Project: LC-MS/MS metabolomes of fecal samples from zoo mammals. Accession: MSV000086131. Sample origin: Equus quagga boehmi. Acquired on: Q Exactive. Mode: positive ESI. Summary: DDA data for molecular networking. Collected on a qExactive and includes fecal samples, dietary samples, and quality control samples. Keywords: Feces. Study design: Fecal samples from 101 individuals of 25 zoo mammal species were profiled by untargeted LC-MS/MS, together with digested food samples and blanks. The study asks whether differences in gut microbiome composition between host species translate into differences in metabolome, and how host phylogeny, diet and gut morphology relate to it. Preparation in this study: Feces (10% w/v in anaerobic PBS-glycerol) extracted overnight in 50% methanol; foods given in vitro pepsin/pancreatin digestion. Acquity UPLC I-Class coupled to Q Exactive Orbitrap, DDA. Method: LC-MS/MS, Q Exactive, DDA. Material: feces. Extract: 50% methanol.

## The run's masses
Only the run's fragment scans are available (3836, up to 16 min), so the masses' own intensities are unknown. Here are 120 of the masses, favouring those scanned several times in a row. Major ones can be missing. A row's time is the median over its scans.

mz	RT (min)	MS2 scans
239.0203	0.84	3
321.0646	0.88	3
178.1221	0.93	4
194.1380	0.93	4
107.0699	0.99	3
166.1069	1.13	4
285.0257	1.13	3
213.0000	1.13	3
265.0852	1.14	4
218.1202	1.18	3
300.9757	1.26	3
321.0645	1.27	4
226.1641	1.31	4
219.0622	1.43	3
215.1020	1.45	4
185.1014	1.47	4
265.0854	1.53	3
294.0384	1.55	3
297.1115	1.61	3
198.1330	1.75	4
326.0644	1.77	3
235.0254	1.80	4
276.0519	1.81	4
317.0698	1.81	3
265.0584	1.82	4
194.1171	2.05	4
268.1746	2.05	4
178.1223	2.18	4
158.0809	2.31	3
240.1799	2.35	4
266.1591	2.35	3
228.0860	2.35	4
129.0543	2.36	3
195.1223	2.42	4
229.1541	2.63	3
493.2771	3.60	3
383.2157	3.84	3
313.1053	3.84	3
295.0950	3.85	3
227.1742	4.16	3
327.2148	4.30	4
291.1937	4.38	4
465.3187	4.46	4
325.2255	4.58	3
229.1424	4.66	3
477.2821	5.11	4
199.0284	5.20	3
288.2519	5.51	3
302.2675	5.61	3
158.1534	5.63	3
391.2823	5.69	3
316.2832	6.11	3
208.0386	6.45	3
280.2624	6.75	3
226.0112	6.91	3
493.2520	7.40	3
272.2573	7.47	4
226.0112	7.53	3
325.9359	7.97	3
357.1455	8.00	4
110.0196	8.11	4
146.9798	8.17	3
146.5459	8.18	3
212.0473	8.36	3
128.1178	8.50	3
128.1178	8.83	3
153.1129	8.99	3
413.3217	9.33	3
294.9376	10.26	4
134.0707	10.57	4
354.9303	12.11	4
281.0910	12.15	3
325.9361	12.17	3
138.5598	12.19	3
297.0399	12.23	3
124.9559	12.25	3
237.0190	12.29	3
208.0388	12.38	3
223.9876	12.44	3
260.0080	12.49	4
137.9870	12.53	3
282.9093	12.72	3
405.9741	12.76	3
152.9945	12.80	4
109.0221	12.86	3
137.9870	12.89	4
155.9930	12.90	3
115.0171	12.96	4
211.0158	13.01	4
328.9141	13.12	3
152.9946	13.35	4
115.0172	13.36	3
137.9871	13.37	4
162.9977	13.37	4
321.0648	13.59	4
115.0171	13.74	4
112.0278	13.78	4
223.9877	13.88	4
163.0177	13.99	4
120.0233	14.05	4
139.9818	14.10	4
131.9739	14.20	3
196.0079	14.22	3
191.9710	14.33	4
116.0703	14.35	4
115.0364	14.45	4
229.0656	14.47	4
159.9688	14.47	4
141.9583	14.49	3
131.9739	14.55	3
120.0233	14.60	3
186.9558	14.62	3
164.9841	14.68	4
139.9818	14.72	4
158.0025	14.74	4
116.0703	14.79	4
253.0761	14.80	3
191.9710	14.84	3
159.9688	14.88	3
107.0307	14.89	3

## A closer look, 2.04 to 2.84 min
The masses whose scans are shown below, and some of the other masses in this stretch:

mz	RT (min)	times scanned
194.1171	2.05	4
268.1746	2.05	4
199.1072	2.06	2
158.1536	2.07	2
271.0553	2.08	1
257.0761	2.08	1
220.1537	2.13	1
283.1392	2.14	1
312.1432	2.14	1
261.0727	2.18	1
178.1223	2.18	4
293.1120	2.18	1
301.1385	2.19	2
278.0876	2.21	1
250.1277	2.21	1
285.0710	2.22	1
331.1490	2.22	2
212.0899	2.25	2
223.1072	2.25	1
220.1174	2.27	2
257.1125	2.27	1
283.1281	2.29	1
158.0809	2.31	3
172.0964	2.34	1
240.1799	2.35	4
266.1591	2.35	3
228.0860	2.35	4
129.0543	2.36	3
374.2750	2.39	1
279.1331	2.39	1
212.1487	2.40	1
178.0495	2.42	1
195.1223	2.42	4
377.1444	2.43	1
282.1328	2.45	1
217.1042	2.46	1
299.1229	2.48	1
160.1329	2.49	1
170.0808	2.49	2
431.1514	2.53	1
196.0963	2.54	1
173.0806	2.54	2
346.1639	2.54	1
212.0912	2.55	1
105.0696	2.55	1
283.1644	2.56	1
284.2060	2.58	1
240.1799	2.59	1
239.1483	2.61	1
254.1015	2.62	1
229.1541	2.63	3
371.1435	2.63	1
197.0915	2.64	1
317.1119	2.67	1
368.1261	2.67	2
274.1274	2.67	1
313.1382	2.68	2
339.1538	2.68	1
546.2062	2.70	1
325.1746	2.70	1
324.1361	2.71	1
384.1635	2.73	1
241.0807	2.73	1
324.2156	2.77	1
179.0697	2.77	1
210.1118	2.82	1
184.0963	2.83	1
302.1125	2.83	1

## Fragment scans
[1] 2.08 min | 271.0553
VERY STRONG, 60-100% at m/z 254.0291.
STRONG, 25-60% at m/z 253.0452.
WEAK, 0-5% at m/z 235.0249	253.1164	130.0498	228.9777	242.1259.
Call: Ion C10H11N2O7+; neutral C10H10N2O7, RDBE 7; structure open.
Annotated peaks: m/z 254.0291 C10H8NO7+ (NH3 lost); m/z 253.0452 C10H9N2O6+ (H2O lost)

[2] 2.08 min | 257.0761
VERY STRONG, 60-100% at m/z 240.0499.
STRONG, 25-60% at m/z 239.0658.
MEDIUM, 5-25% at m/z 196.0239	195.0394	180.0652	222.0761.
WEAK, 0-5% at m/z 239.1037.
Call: Best ion formula, uncertain: C10H13N2O6+. Estimated probability 0.79.
Annotated peaks: m/z 240.0499 C10H10NO6+ (NH3 lost); m/z 239.0658 C10H11N2O5+ (H2O lost); m/z 196.0239 C8H6NO5+ (C2H7NO lost); m/z 195.0394 C8H7N2O4+ (C2H6O2 lost); m/z 180.0652 C9H10NO3+ (CH3NO3 lost)

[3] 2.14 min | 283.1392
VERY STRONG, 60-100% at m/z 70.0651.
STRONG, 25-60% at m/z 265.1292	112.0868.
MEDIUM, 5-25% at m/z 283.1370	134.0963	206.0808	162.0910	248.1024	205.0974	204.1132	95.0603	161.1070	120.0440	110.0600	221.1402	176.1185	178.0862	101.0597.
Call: Ion C12H19N4O4+, likely [M+H]+ of C12H18N4O4; structure open. Estimated probability 0.93. Class: Carboxylic acids and derivatives.
Annotated peaks: m/z 283.1370 C12H19N4O4+ precursor; m/z 265.1292 C12H17N4O3+ (H2O lost); m/z 248.1024 C12H14N3O3+ (H2O + NH3 lost); m/z 221.1402 C11H17N4O+ (CH2O3 lost); m/z 206.0808 C11H12NO3+ (CH7N3O lost); m/z 205.0974 C11H13N2O2+ (CH6N2O2 lost); m/z 204.1132 C11H14N3O+ (CH5NO3 lost); m/z 178.0862 C10H12NO2+ (C2H7N3O2 lost); m/z 176.1185 C10H14N3+ (C2H5NO4 lost); m/z 162.0910 C10H12NO+ (C2H7N3O3 lost); m/z 161.1070 C10H13N2+ (C2H6N2O4 lost); m/z 134.0963 C9H12N+ (C3H7N3O4 lost); m/z 120.0440 C7H6NO+ (C5H13N3O3 lost); m/z 112.0868 C5H10N3+ (C7H9NO4 lost); m/z 110.0600 C6H8NO+ (C6H11N3O3 lost); m/z 101.0597 C5H9O2+ (C7H10N4O2 lost); m/z 95.0603 C5H7N2+ (C7H12N2O4 lost); m/z 70.0651 C4H8N+
Structure candidates for C12H18N4O4 [M+H]+, most likely first: N=C(N)NCCCC(C(=O)O)n1c(C=O)ccc1CO (in silico) 0.13; NC(N)=NCCCC(N=Cc1ccc(CO)o1)C(=O)O 0.09; something else 0.78

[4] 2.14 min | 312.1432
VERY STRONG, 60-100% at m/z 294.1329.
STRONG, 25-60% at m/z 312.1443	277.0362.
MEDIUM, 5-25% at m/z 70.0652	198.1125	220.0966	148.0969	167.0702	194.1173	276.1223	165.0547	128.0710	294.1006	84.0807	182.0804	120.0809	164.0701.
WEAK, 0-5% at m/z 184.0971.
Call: Formula C15H21NO6 ([M+H]+), rings plus double bonds: 6. No structure assigned.
Annotated peaks: m/z 312.1443 C15H22NO6+ precursor; m/z 294.1329 C15H20NO5+ (H2O lost); m/z 276.1223 C15H18NO4+ (2 H2O lost); m/z 220.0966 C12H14NO3+ (C3H8O3 lost); m/z 198.1125 C10H16NO3+ (C5H6O3 lost); m/z 194.1173 C11H16NO2+ (C4H6O4 lost); m/z 184.0971 C9H14NO3+ (C6H8O3 lost); m/z 182.0804 C9H12NO3+ (C6H10O3 lost); m/z 167.0702 C9H11O3+ (C6H11NO3 lost); m/z 165.0547 C9H9O3+ (C6H13NO3 lost); m/z 164.0701 C9H10NO2+ (C6H12O4 lost); m/z 148.0969 C6H14NO3+ (C9H8O3 lost); m/z 128.0710 C6H10NO2+ (C9H12O4 lost); m/z 120.0809 C8H10N+ (C7H12O6 lost); m/z 84.0807 C5H10N+; m/z 70.0652 C4H8N+

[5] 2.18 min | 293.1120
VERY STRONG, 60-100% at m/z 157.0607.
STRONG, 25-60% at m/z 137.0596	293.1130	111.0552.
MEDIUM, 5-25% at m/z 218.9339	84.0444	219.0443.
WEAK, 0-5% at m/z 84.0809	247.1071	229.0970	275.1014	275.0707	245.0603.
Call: The ion is C14H17N2O5+. Estimated probability 0.98.
Annotated peaks: m/z 293.1130 C14H17N2O5+ precursor; m/z 247.1071 C13H15N2O3+ (CH2O2 lost); m/z 229.0970 C13H13N2O2+ (CH2O2 + H2O lost); m/z 157.0607 C6H9N2O3+ (C8H8O2 lost); m/z 137.0596 C8H9O2+ (C6H8N2O3 lost); m/z 111.0552 C5H7N2O+ (C9H10O4 lost); m/z 84.0809 C5H10N+; m/z 84.0444 C4H6NO+

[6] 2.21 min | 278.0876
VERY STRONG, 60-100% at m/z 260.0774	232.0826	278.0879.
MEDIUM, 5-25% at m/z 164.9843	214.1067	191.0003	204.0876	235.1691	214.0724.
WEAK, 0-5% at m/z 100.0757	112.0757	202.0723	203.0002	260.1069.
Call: Best ion formula, uncertain: C11H12N5O4+. Estimated probability 0.60.
Annotated peaks: m/z 278.0879 C11H12N5O4+ precursor; m/z 260.0774 C11H10N5O3+ (H2O lost); m/z 232.0826 C10H10N5O2+ (CH2O2 lost); m/z 214.0724 C10H8N5O+ (CH2O2 + H2O lost); m/z 204.0876 C9H10N5O+ (C2H2O3 lost); m/z 202.0723 C9H8N5O+ (C2H4O3 lost)

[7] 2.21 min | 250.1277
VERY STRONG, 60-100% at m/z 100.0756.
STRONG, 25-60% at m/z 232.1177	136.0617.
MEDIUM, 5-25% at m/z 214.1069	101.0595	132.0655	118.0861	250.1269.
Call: The ion is C10H20NO6+. Estimated probability 0.99.
Annotated peaks: m/z 250.1269 C10H20NO6+ precursor; m/z 232.1177 C10H18NO5+ (H2O lost); m/z 214.1069 C10H16NO4+ (2 H2O lost); m/z 132.0655 C5H10NO3+ (C5H10O3 lost); m/z 118.0861 C5H12NO2+ (C5H8O4 lost); m/z 101.0595 C5H9O2+ (C5H11NO4 lost); m/z 100.0756 C5H10NO+ (C5H10O5 lost)

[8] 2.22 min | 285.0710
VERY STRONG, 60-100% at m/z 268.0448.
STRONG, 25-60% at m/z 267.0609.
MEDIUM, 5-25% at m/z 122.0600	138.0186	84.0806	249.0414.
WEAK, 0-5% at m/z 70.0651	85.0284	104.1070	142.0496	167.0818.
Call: Ion C11H13N2O7+, likely [M+H]+ of C11H12N2O7; structure open. Estimated probability 0.75.
Annotated peaks: m/z 268.0448 C11H10NO7+ (NH3 lost); m/z 267.0609 C11H11N2O6+ (H2O lost); m/z 138.0186 C6H4NO3+ (C5H9NO4 lost); m/z 122.0600 C7H8NO+ (C4H5NO6 lost); m/z 85.0284 C4H5O2+; m/z 84.0806 C5H10N+; m/z 70.0651 C4H8N+

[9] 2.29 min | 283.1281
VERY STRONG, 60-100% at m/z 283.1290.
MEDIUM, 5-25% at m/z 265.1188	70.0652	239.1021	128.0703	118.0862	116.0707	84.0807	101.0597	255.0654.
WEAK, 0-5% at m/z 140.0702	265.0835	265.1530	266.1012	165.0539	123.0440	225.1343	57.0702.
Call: Best ion formula, uncertain: C13H19N2O5+. Estimated probability 0.89.
Annotated peaks: m/z 283.1290 C13H19N2O5+ precursor; m/z 266.1012 C13H16NO5+ (NH3 lost); m/z 265.1188 C13H17N2O4+ (H2O lost); m/z 239.1021 C11H15N2O4+ (C2H4O lost); m/z 165.0539 C9H9O3+ (C4H10N2O2 lost); m/z 140.0702 C7H10NO2+ (C6H9NO3 lost); m/z 128.0703 C6H10NO2+ (C7H9NO3 lost); m/z 123.0440 C7H7O2+ (C6H12N2O3 lost); m/z 118.0862 C5H12NO2+ (C8H7NO3 lost); m/z 116.0707 C5H10NO2+ (C8H9NO3 lost); m/z 101.0597 C5H9O2+ (C8H10N2O3 lost); m/z 84.0807 C5H10N+ (C8H9NO5 lost); m/z 70.0652 C4H8N+; m/z 57.0702 C4H9+

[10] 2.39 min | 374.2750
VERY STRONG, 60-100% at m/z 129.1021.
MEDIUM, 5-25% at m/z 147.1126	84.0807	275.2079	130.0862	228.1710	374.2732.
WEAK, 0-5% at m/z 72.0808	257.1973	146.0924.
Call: Tentatively lysylvalyllysine, CC(C)C(NC(=O)C(N)CCCCN)C(=O)NC(CCCCN)C(=O)O or a related isomer (C17H35N5O4, [M+H]+). Estimated probability 0.60. Class: Polypeptides.
Annotated peaks: m/z 374.2732 C17H36N5O4+ precursor; m/z 275.2079 C12H27N4O3+ (C5H9NO lost); m/z 257.1973 C12H25N4O2+ (C5H11NO2 lost); m/z 228.1710 C11H22N3O2+ (C6H14N2O2 lost); m/z 147.1126 C6H15N2O2+; m/z 130.0862 C6H12NO2+; m/z 129.1021 C6H13N2O+; m/z 84.0807 C5H10N+; m/z 72.0808 C4H10N+

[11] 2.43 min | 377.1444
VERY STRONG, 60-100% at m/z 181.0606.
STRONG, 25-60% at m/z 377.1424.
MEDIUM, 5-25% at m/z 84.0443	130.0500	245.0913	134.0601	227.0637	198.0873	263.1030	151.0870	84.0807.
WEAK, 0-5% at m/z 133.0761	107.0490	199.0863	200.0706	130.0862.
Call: Formula candidates: C17H21N4O6+, score 0.34. Low-mass fragments fit 151.0870 C8H11N2O+, 130.0500 C5H8NO3+, 84.0807 C5H10N+, 84.0443 C4H6NO+.

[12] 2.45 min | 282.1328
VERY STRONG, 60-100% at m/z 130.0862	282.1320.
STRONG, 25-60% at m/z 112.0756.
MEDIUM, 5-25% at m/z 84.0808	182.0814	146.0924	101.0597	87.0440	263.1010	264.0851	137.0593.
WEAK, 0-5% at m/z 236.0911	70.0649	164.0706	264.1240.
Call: Ion C14H20NO5+, likely [M+H]+ of C14H19NO5; structure open. Estimated probability 0.85.
Annotated peaks: m/z 282.1320 C14H20NO5+ precursor; m/z 236.0911 C12H14NO4+ (C2H6O lost); m/z 182.0814 C9H12NO3+ (C5H8O2 lost); m/z 137.0593 C8H9O2+ (C6H11NO3 lost); m/z 130.0862 C6H12NO2+ (C8H8O3 lost); m/z 112.0756 C6H10NO+ (C8H10O4 lost); m/z 101.0597 C5H9O2+ (C9H11NO3 lost); m/z 87.0440 C4H7O2+ (C10H13NO3 lost); m/z 84.0808 C5H10N+ (C9H10O5 lost); m/z 70.0649 C4H8N+

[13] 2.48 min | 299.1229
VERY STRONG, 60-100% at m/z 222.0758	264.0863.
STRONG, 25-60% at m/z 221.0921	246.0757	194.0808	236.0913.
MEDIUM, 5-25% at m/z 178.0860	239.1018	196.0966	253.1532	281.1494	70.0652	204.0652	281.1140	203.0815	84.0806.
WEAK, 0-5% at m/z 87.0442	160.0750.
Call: The ion is C13H19N2O6+. Estimated probability 0.94.
Annotated peaks: m/z 281.1140 C13H17N2O5+ (H2O lost); m/z 264.0863 C13H14NO5+ (H2O + NH3 lost); m/z 246.0757 C13H12NO4+ (2 H2O + NH3 lost); m/z 239.1018 C11H15N2O4+ (C2H4O2 lost); m/z 236.0913 C12H14NO4+ (CH5NO2 lost); m/z 222.0758 C11H12NO4+ (C2H7NO2 lost); m/z 221.0921 C11H13N2O3+ (C2H6O3 lost); m/z 204.0652 C11H10NO3+; m/z 203.0815 C11H11N2O2+; m/z 196.0966 C10H14NO3+ (C3H5NO3 lost); m/z 194.0808 C10H12NO3+ (C3H7NO3 lost); m/z 178.0860 C10H12NO2+ (C3H7NO4 lost); m/z 84.0806 C5H10N+; m/z 70.0652 C4H8N+

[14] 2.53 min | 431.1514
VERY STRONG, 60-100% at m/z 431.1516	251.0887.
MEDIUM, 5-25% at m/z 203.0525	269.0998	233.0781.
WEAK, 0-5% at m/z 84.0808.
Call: Ion C17H28NaO11+, likely [M+Na]+ of C17H28O11; structure open. Estimated probability 0.98. Class: Prenol lipids.
Annotated peaks: m/z 431.1516 C17H28NaO11+ precursor; m/z 269.0998 C11H18NaO6+ (C6H10O5 lost); m/z 251.0887 C11H16NaO5+ (C6H12O6 lost); m/z 233.0781 C11H14NaO4+ (C6H14O7 lost); m/z 203.0525 C6H12NaO6+

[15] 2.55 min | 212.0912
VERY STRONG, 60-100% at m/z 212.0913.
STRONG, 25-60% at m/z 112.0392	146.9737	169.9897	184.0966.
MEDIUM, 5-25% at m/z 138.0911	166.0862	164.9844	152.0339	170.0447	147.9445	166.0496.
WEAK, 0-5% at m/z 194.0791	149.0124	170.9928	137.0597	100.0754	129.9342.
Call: The ion is C10H14NO4+. Estimated probability 1.00.
Annotated peaks: m/z 212.0913 C10H14NO4+ precursor; m/z 184.0966 C9H14NO3+ (CO lost); m/z 170.0447 C7H8NO4+ (C3H6 lost); m/z 166.0862 C9H12NO2+ (CH2O2 lost); m/z 166.0496 C8H8NO3+ (C2H6O lost); m/z 152.0339 C7H6NO3+ (C3H8O lost); m/z 138.0911 C8H12NO+ (C2H2O3 lost); m/z 137.0597 C8H9O2+ (C2H5NO2 lost); m/z 112.0392 C5H6NO2+ (C5H8O2 lost); m/z 100.0754 C5H10NO+ (C5H4O3 lost)

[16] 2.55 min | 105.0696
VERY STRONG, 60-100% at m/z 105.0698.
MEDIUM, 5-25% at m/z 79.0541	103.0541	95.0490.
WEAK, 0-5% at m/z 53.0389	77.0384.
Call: The ion is C8H9+. Estimated probability 1.00.
Annotated peaks: m/z 105.0698 C8H9+ precursor; m/z 79.0541 C6H7+ (C2H2 lost); m/z 53.0389 C4H5+ (C4H4 lost)

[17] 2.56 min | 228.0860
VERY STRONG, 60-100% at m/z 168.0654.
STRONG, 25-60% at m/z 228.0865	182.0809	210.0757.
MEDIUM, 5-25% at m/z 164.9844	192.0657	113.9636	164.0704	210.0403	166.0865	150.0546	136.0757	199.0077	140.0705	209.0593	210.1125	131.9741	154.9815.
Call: Ion C10H14NO5+, likely [M+H]+ of C10H13NO5; structure open. Estimated probability 0.92.
Annotated peaks: m/z 228.0865 C10H14NO5+ precursor; m/z 210.0757 C10H12NO4+ (H2O lost); m/z 192.0657 C10H10NO3+ (2 H2O lost); m/z 182.0809 C9H12NO3+ (CH2O2 lost); m/z 168.0654 C8H10NO3+ (C2H4O2 lost); m/z 166.0865 C9H12NO2+ (CH2O3 lost); m/z 164.0704 C9H10NO2+ (CH2O2 + H2O lost); m/z 150.0546 C8H8NO2+ (C2H6O3 lost); m/z 140.0705 C7H10NO2+ (C3H4O3 lost); m/z 136.0757 C8H10NO+ (C2H4O4 lost)

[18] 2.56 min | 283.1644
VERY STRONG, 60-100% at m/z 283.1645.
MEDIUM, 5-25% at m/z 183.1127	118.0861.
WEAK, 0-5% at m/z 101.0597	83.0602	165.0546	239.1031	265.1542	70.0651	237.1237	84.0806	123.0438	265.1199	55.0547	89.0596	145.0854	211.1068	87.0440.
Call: Best ion formula, uncertain: C14H23N2O4+. This ion alone may not settle the call. Estimated probability 0.59.
Annotated peaks: m/z 283.1645 C14H23N2O4+ precursor; m/z 265.1542 C14H21N2O3+ (H2O lost); m/z 239.1031 C11H15N2O4+ (C3H8 lost); m/z 237.1237 C12H17N2O3+ (C2H6O lost); m/z 211.1068 C10H15N2O3+ (C4H8O lost); m/z 183.1127 C9H15N2O2+ (C5H8O2 lost); m/z 165.0546 C9H9O3+ (C5H14N2O lost); m/z 145.0854 C7H13O3+ (C7H10N2O lost); m/z 123.0438 C7H7O2+ (C7H16N2O2 lost); m/z 118.0861 C5H12NO2+ (C9H11NO2 lost); m/z 101.0597 C5H9O2+ (C9H14N2O2 lost); m/z 87.0440 C4H7O2+ (C10H16N2O2 lost); m/z 84.0806 C5H10N+ (C9H13NO4 lost); m/z 83.0602 C4H7N2+; m/z 70.0651 C4H8N+; m/z 55.0547 C4H7+

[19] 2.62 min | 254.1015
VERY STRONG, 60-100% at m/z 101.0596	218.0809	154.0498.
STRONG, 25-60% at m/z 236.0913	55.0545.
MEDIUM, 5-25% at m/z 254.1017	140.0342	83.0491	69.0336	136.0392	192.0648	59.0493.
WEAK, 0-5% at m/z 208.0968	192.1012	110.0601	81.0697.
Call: Ion C12H16NO5+, likely [M+H]+ of C12H15NO5; structure open. Estimated probability 0.96.
Annotated peaks: m/z 254.1017 C12H16NO5+ precursor; m/z 236.0913 C12H14NO4+ (H2O lost); m/z 218.0809 C12H12NO3+ (2 H2O lost); m/z 208.0968 C11H14NO3+ (CH2O2 lost); m/z 192.0648 C10H10NO3+ (C2H6O2 lost); m/z 154.0498 C7H8NO3+ (C5H8O2 lost); m/z 140.0342 C6H6NO3+ (C6H10O2 lost); m/z 136.0392 C7H6NO2+ (C5H10O3 lost); m/z 101.0596 C5H9O2+ (C7H7NO3 lost); m/z 83.0491 C5H7O+ (C7H9NO4 lost); m/z 69.0336 C4H5O+ (C8H11NO4 lost); m/z 59.0493 C3H7O+ (C9H9NO4 lost); m/z 55.0545 C4H7+ (C8H9NO5 lost)

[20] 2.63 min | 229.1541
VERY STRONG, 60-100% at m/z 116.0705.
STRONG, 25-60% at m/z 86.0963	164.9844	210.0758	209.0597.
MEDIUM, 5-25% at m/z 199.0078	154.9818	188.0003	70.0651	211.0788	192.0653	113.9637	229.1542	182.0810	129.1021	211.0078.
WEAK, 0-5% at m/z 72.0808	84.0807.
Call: Ion C11H21N2O3+, likely [M+H]+ of C11H20N2O3; structure open. Estimated probability 0.98. Class: Carboxylic acids and derivatives.
Annotated peaks: m/z 229.1542 C11H21N2O3+ precursor; m/z 129.1021 C6H13N2O+ (C5H8O2 lost); m/z 116.0705 C5H10NO2+ (C6H11NO lost); m/z 86.0963 C5H12N+ (C6H9NO3 lost); m/z 84.0807 C5H10N+ (C6H11NO3 lost); m/z 72.0808 C4H10N+ (C7H11NO3 lost); m/z 70.0651 C4H8N+ (C7H13NO3 lost)
Structure candidates for C11H20N2O3 [M+H]+, most likely first: Leucylproline, CC(C)CC(N)C(=O)N1CCCC1C(=O)O 0.18; H-Ile-Pro-OH, CCC(C)C(N)C(=O)N1CCCC1C(=O)O 0.12; something else 0.70

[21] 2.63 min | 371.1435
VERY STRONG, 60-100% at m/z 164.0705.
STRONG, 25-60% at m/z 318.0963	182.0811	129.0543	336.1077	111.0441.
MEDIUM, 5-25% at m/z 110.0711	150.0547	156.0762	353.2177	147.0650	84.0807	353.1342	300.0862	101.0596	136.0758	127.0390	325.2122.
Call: The ion is C16H23N2O8+. Estimated probability 0.95.
Annotated peaks: m/z 353.1342 C16H21N2O7+ (H2O lost); m/z 336.1077 C16H18NO7+ (H2O + NH3 lost); m/z 318.0963 C16H16NO6+ (2 H2O + NH3 lost); m/z 300.0862 C16H14NO5+; m/z 182.0811 C9H12NO3+ (C7H11NO5 lost); m/z 164.0705 C9H10NO2+; m/z 150.0547 C8H8NO2+; m/z 147.0650 C6H11O4+; m/z 136.0758 C8H10NO+; m/z 129.0543 C6H9O3+; m/z 127.0390 C6H7O3+; m/z 111.0441 C6H7O2+; m/z 101.0596 C5H9O2+; m/z 84.0807 C5H10N+

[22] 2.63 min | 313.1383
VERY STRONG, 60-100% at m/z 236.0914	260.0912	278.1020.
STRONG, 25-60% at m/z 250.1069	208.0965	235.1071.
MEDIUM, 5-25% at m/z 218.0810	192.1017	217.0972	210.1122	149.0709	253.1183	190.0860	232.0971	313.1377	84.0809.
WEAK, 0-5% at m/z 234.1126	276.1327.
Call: Ion C14H21N2O6+, likely [M+H]+ of C14H20N2O6; structure open. Estimated probability 0.83.
Annotated peaks: m/z 313.1377 C14H21N2O6+ precursor; m/z 278.1020 C14H16NO5+ (H2O + NH3 lost); m/z 260.0912 C14H14NO4+ (2 H2O + NH3 lost); m/z 253.1183 C12H17N2O4+ (C2H4O2 lost); m/z 250.1069 C13H16NO4+ (CH5NO2 lost); m/z 236.0914 C12H14NO4+ (C2H7NO2 lost); m/z 235.1071 C12H15N2O3+ (C2H6O3 lost); m/z 234.1126 C13H16NO3+ (CH5NO3 lost); m/z 232.0971 C13H14NO3+; m/z 218.0810 C12H12NO3+; m/z 217.0972 C12H13N2O2+; m/z 210.1122 C11H16NO3+ (C3H5NO3 lost); m/z 208.0965 C11H14NO3+ (C3H7NO3 lost); m/z 192.1017 C11H14NO2+ (C3H7NO4 lost); m/z 190.0860 C11H12NO2+ (C3H9NO4 lost); m/z 149.0709 C8H9N2O+ (C6H12O5 lost); m/z 84.0809 C5H10N+

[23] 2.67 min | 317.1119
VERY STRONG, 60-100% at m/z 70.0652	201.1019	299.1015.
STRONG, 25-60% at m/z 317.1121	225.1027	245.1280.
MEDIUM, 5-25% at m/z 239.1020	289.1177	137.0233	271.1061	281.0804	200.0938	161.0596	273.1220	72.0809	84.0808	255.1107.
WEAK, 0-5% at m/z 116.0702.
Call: Best ion formula, uncertain: C16H17N2O5+. Estimated probability 0.56.
Annotated peaks: m/z 317.1121 C16H17N2O5+ precursor; m/z 299.1015 C16H15N2O4+ (H2O lost); m/z 289.1177 C15H17N2O4+ (CO lost); m/z 245.1280 C14H17N2O2+ (C2O3 lost); m/z 225.1027 C14H13N2O+ (C2H4O4 lost); m/z 201.1019 C12H13N2O+ (C4H4O4 lost); m/z 200.0938 C12H12N2O+•; m/z 161.0596 C10H9O2+ (C6H8N2O3 lost); m/z 137.0233 C7H5O3+ (C9H12N2O2 lost); m/z 116.0702 C5H10NO2+; m/z 84.0808 C5H10N+; m/z 72.0809 C4H10N+; m/z 70.0652 C4H8N+

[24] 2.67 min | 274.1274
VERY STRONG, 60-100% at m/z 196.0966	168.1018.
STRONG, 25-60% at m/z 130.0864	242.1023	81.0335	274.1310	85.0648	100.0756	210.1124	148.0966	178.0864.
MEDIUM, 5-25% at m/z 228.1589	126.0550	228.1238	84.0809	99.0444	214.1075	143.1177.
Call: Ion C12H20NO6+, likely [M+H]+ of C12H19NO6; structure open. Estimated probability 0.93. Class: Carboxylic acids and derivatives.
Annotated peaks: m/z 274.1310 C12H20NO6+ precursor; m/z 242.1023 C11H16NO5+ (CH4O lost); m/z 228.1238 C11H18NO4+ (CH2O2 lost); m/z 214.1075 C10H16NO4+ (C2H4O2 lost); m/z 210.1124 C11H16NO3+ (CH2O2 + H2O lost); m/z 196.0966 C10H14NO3+ (C2H6O3 lost); m/z 178.0864 C10H12NO2+; m/z 168.1018 C9H14NO2+ (C3H6O4 lost); m/z 148.0966 C6H14NO3+ (C6H6O3 lost); m/z 130.0864 C6H12NO2+ (C6H8O4 lost); m/z 126.0550 C6H8NO2+ (C6H12O4 lost); m/z 100.0756 C5H10NO+ (C7H10O5 lost); m/z 99.0444 C5H7O2+ (C7H13NO4 lost); m/z 85.0648 C5H9O+ (C7H11NO5 lost); m/z 84.0809 C5H10N+ (C7H10O6 lost); m/z 81.0335 C5H5O+ (C7H15NO5 lost)

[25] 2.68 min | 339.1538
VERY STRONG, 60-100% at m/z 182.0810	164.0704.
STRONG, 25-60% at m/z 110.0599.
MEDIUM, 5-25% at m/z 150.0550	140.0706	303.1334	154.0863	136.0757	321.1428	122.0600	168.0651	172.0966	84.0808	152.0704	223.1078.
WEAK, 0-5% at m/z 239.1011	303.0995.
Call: The ion is C16H23N2O6+. Estimated probability 0.97.
Annotated peaks: m/z 303.1334 C16H19N2O4+ (2 H2O lost); m/z 223.1078 C11H15N2O3+ (C5H8O3 lost); m/z 182.0810 C9H12NO3+ (C7H11NO3 lost); m/z 172.0966 C8H14NO3+ (C8H9NO3 lost); m/z 168.0651 C8H10NO3+ (C8H13NO3 lost); m/z 164.0704 C9H10NO2+ (C7H13NO4 lost); m/z 154.0863 C8H12NO2+ (C8H11NO4 lost); m/z 152.0704 C8H10NO2+ (C8H13NO4 lost); m/z 150.0550 C8H8NO2+ (C8H15NO4 lost); m/z 140.0706 C7H10NO2+ (C9H13NO4 lost); m/z 136.0757 C8H10NO+; m/z 122.0600 C7H8NO+; m/z 110.0599 C6H8NO+; m/z 84.0808 C5H10N+

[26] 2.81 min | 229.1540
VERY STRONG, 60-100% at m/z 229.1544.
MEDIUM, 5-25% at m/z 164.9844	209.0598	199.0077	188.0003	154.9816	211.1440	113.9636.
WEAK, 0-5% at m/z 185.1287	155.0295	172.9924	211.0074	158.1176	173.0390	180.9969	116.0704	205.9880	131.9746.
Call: The ion is C11H21N2O3+. A better scan would help confirm this.

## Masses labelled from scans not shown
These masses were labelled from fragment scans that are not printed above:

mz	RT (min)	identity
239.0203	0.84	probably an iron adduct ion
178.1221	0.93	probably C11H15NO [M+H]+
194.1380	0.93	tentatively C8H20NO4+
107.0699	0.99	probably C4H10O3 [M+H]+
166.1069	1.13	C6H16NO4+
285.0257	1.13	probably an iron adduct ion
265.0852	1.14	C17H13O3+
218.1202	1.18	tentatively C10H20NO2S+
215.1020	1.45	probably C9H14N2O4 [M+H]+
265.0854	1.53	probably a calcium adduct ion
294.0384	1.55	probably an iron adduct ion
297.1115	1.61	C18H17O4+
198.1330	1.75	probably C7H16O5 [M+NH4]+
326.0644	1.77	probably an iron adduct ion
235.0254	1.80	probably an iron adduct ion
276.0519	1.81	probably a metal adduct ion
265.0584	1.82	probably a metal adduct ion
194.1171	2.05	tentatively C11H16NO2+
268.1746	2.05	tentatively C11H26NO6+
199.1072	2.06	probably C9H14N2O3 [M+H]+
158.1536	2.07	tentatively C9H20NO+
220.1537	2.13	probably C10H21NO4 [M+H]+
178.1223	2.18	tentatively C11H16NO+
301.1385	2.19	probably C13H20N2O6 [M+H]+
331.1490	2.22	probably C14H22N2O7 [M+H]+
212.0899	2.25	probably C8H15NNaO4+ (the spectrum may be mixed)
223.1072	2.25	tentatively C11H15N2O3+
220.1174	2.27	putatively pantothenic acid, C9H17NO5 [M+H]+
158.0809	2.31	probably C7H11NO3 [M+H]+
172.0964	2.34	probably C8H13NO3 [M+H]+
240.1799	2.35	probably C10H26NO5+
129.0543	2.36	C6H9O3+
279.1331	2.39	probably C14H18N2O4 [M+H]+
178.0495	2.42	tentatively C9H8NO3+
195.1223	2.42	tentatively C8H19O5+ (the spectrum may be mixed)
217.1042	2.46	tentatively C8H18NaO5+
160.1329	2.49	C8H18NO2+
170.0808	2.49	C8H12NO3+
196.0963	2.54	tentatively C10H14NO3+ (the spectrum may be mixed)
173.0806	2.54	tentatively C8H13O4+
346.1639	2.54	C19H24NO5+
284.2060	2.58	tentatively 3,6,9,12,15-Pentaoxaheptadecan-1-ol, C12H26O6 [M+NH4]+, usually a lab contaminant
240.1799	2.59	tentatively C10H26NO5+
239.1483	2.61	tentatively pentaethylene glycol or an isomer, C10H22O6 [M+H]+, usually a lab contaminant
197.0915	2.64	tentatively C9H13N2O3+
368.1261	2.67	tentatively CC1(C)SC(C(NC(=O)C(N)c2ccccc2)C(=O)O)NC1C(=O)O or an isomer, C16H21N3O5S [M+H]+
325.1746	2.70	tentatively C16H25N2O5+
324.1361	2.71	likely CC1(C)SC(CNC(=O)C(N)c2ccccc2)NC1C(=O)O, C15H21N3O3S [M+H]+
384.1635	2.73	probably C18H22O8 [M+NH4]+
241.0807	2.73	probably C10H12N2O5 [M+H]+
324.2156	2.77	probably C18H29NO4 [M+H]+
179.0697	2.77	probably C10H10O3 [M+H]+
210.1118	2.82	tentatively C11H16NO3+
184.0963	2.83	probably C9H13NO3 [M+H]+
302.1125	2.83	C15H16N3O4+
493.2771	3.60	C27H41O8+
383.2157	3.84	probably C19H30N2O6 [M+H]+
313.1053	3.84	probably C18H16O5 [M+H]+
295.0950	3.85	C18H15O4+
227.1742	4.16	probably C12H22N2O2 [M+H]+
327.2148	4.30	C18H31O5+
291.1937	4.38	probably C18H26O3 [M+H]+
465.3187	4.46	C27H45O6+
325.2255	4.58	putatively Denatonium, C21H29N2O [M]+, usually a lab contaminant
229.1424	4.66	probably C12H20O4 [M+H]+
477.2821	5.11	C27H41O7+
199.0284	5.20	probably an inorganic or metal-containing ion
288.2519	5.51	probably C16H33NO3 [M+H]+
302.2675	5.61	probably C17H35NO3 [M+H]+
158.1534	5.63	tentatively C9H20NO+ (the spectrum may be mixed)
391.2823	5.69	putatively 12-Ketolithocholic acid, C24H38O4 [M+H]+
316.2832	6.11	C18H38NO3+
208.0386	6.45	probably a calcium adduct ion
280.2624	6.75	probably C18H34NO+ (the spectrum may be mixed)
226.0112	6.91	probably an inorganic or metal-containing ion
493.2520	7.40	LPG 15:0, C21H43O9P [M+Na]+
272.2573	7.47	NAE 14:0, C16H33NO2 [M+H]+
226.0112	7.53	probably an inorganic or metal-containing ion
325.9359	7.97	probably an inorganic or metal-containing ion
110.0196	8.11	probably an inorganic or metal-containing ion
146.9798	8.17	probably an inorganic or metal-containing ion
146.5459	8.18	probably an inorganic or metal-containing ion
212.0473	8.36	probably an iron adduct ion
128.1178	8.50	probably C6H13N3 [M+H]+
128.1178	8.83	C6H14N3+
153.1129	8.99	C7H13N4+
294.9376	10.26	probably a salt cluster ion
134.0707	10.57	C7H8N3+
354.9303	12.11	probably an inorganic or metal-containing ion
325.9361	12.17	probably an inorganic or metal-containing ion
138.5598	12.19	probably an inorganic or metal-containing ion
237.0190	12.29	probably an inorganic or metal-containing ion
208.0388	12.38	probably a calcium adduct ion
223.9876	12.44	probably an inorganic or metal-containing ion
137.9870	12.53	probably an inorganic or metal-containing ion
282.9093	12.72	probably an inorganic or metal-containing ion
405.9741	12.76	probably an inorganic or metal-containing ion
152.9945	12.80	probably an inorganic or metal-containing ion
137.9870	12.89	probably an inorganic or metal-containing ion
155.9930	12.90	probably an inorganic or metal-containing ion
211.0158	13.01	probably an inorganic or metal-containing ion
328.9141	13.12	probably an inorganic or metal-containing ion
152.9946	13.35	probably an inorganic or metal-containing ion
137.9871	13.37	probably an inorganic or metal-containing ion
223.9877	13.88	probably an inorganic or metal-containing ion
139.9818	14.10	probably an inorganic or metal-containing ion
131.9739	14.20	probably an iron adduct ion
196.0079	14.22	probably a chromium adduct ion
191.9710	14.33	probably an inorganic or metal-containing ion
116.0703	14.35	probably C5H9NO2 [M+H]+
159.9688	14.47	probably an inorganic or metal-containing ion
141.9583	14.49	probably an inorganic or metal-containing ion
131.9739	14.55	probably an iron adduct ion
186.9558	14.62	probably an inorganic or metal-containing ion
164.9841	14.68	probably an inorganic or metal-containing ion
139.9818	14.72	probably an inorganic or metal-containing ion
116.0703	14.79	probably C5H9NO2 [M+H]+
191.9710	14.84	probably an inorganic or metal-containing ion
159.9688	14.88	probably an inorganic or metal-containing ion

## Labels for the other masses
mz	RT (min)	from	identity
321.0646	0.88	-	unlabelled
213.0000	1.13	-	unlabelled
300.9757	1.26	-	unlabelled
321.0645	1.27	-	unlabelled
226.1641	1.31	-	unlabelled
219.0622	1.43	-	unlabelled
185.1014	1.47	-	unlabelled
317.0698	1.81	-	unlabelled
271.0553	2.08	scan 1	C10H11N2O7+
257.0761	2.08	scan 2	tentatively C10H13N2O6+
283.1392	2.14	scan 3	probably C12H18N4O4 [M+H]+
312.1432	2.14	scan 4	probably C15H21NO6 [M+H]+
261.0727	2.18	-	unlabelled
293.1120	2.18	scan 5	C14H17N2O5+
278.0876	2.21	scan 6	tentatively C11H12N5O4+
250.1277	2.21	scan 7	C10H20NO6+
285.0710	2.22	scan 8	probably C11H12N2O7 [M+H]+
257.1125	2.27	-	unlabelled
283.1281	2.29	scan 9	tentatively C13H19N2O5+
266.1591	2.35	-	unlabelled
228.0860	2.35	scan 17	probably C10H13NO5 [M+H]+
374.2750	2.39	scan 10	tentatively lysylvalyllysine or an isomer, C17H35N5O4 [M+H]+
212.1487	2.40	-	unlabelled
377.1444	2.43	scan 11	unlabelled
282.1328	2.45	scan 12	probably C14H19NO5 [M+H]+
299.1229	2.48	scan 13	C13H19N2O6+
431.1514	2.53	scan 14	probably C17H28O11 [M+Na]+
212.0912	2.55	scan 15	C10H14NO4+
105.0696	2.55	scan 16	C8H9+
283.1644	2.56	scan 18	tentatively C14H23N2O4+
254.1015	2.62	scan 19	probably C12H15NO5 [M+H]+
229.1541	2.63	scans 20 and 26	probably C11H20N2O3 [M+H]+
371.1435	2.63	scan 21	C16H23N2O8+
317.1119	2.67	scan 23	tentatively C16H17N2O5+
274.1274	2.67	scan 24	probably C12H19NO6 [M+H]+
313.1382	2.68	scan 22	probably C14H20N2O6 [M+H]+
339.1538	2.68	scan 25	C16H23N2O6+
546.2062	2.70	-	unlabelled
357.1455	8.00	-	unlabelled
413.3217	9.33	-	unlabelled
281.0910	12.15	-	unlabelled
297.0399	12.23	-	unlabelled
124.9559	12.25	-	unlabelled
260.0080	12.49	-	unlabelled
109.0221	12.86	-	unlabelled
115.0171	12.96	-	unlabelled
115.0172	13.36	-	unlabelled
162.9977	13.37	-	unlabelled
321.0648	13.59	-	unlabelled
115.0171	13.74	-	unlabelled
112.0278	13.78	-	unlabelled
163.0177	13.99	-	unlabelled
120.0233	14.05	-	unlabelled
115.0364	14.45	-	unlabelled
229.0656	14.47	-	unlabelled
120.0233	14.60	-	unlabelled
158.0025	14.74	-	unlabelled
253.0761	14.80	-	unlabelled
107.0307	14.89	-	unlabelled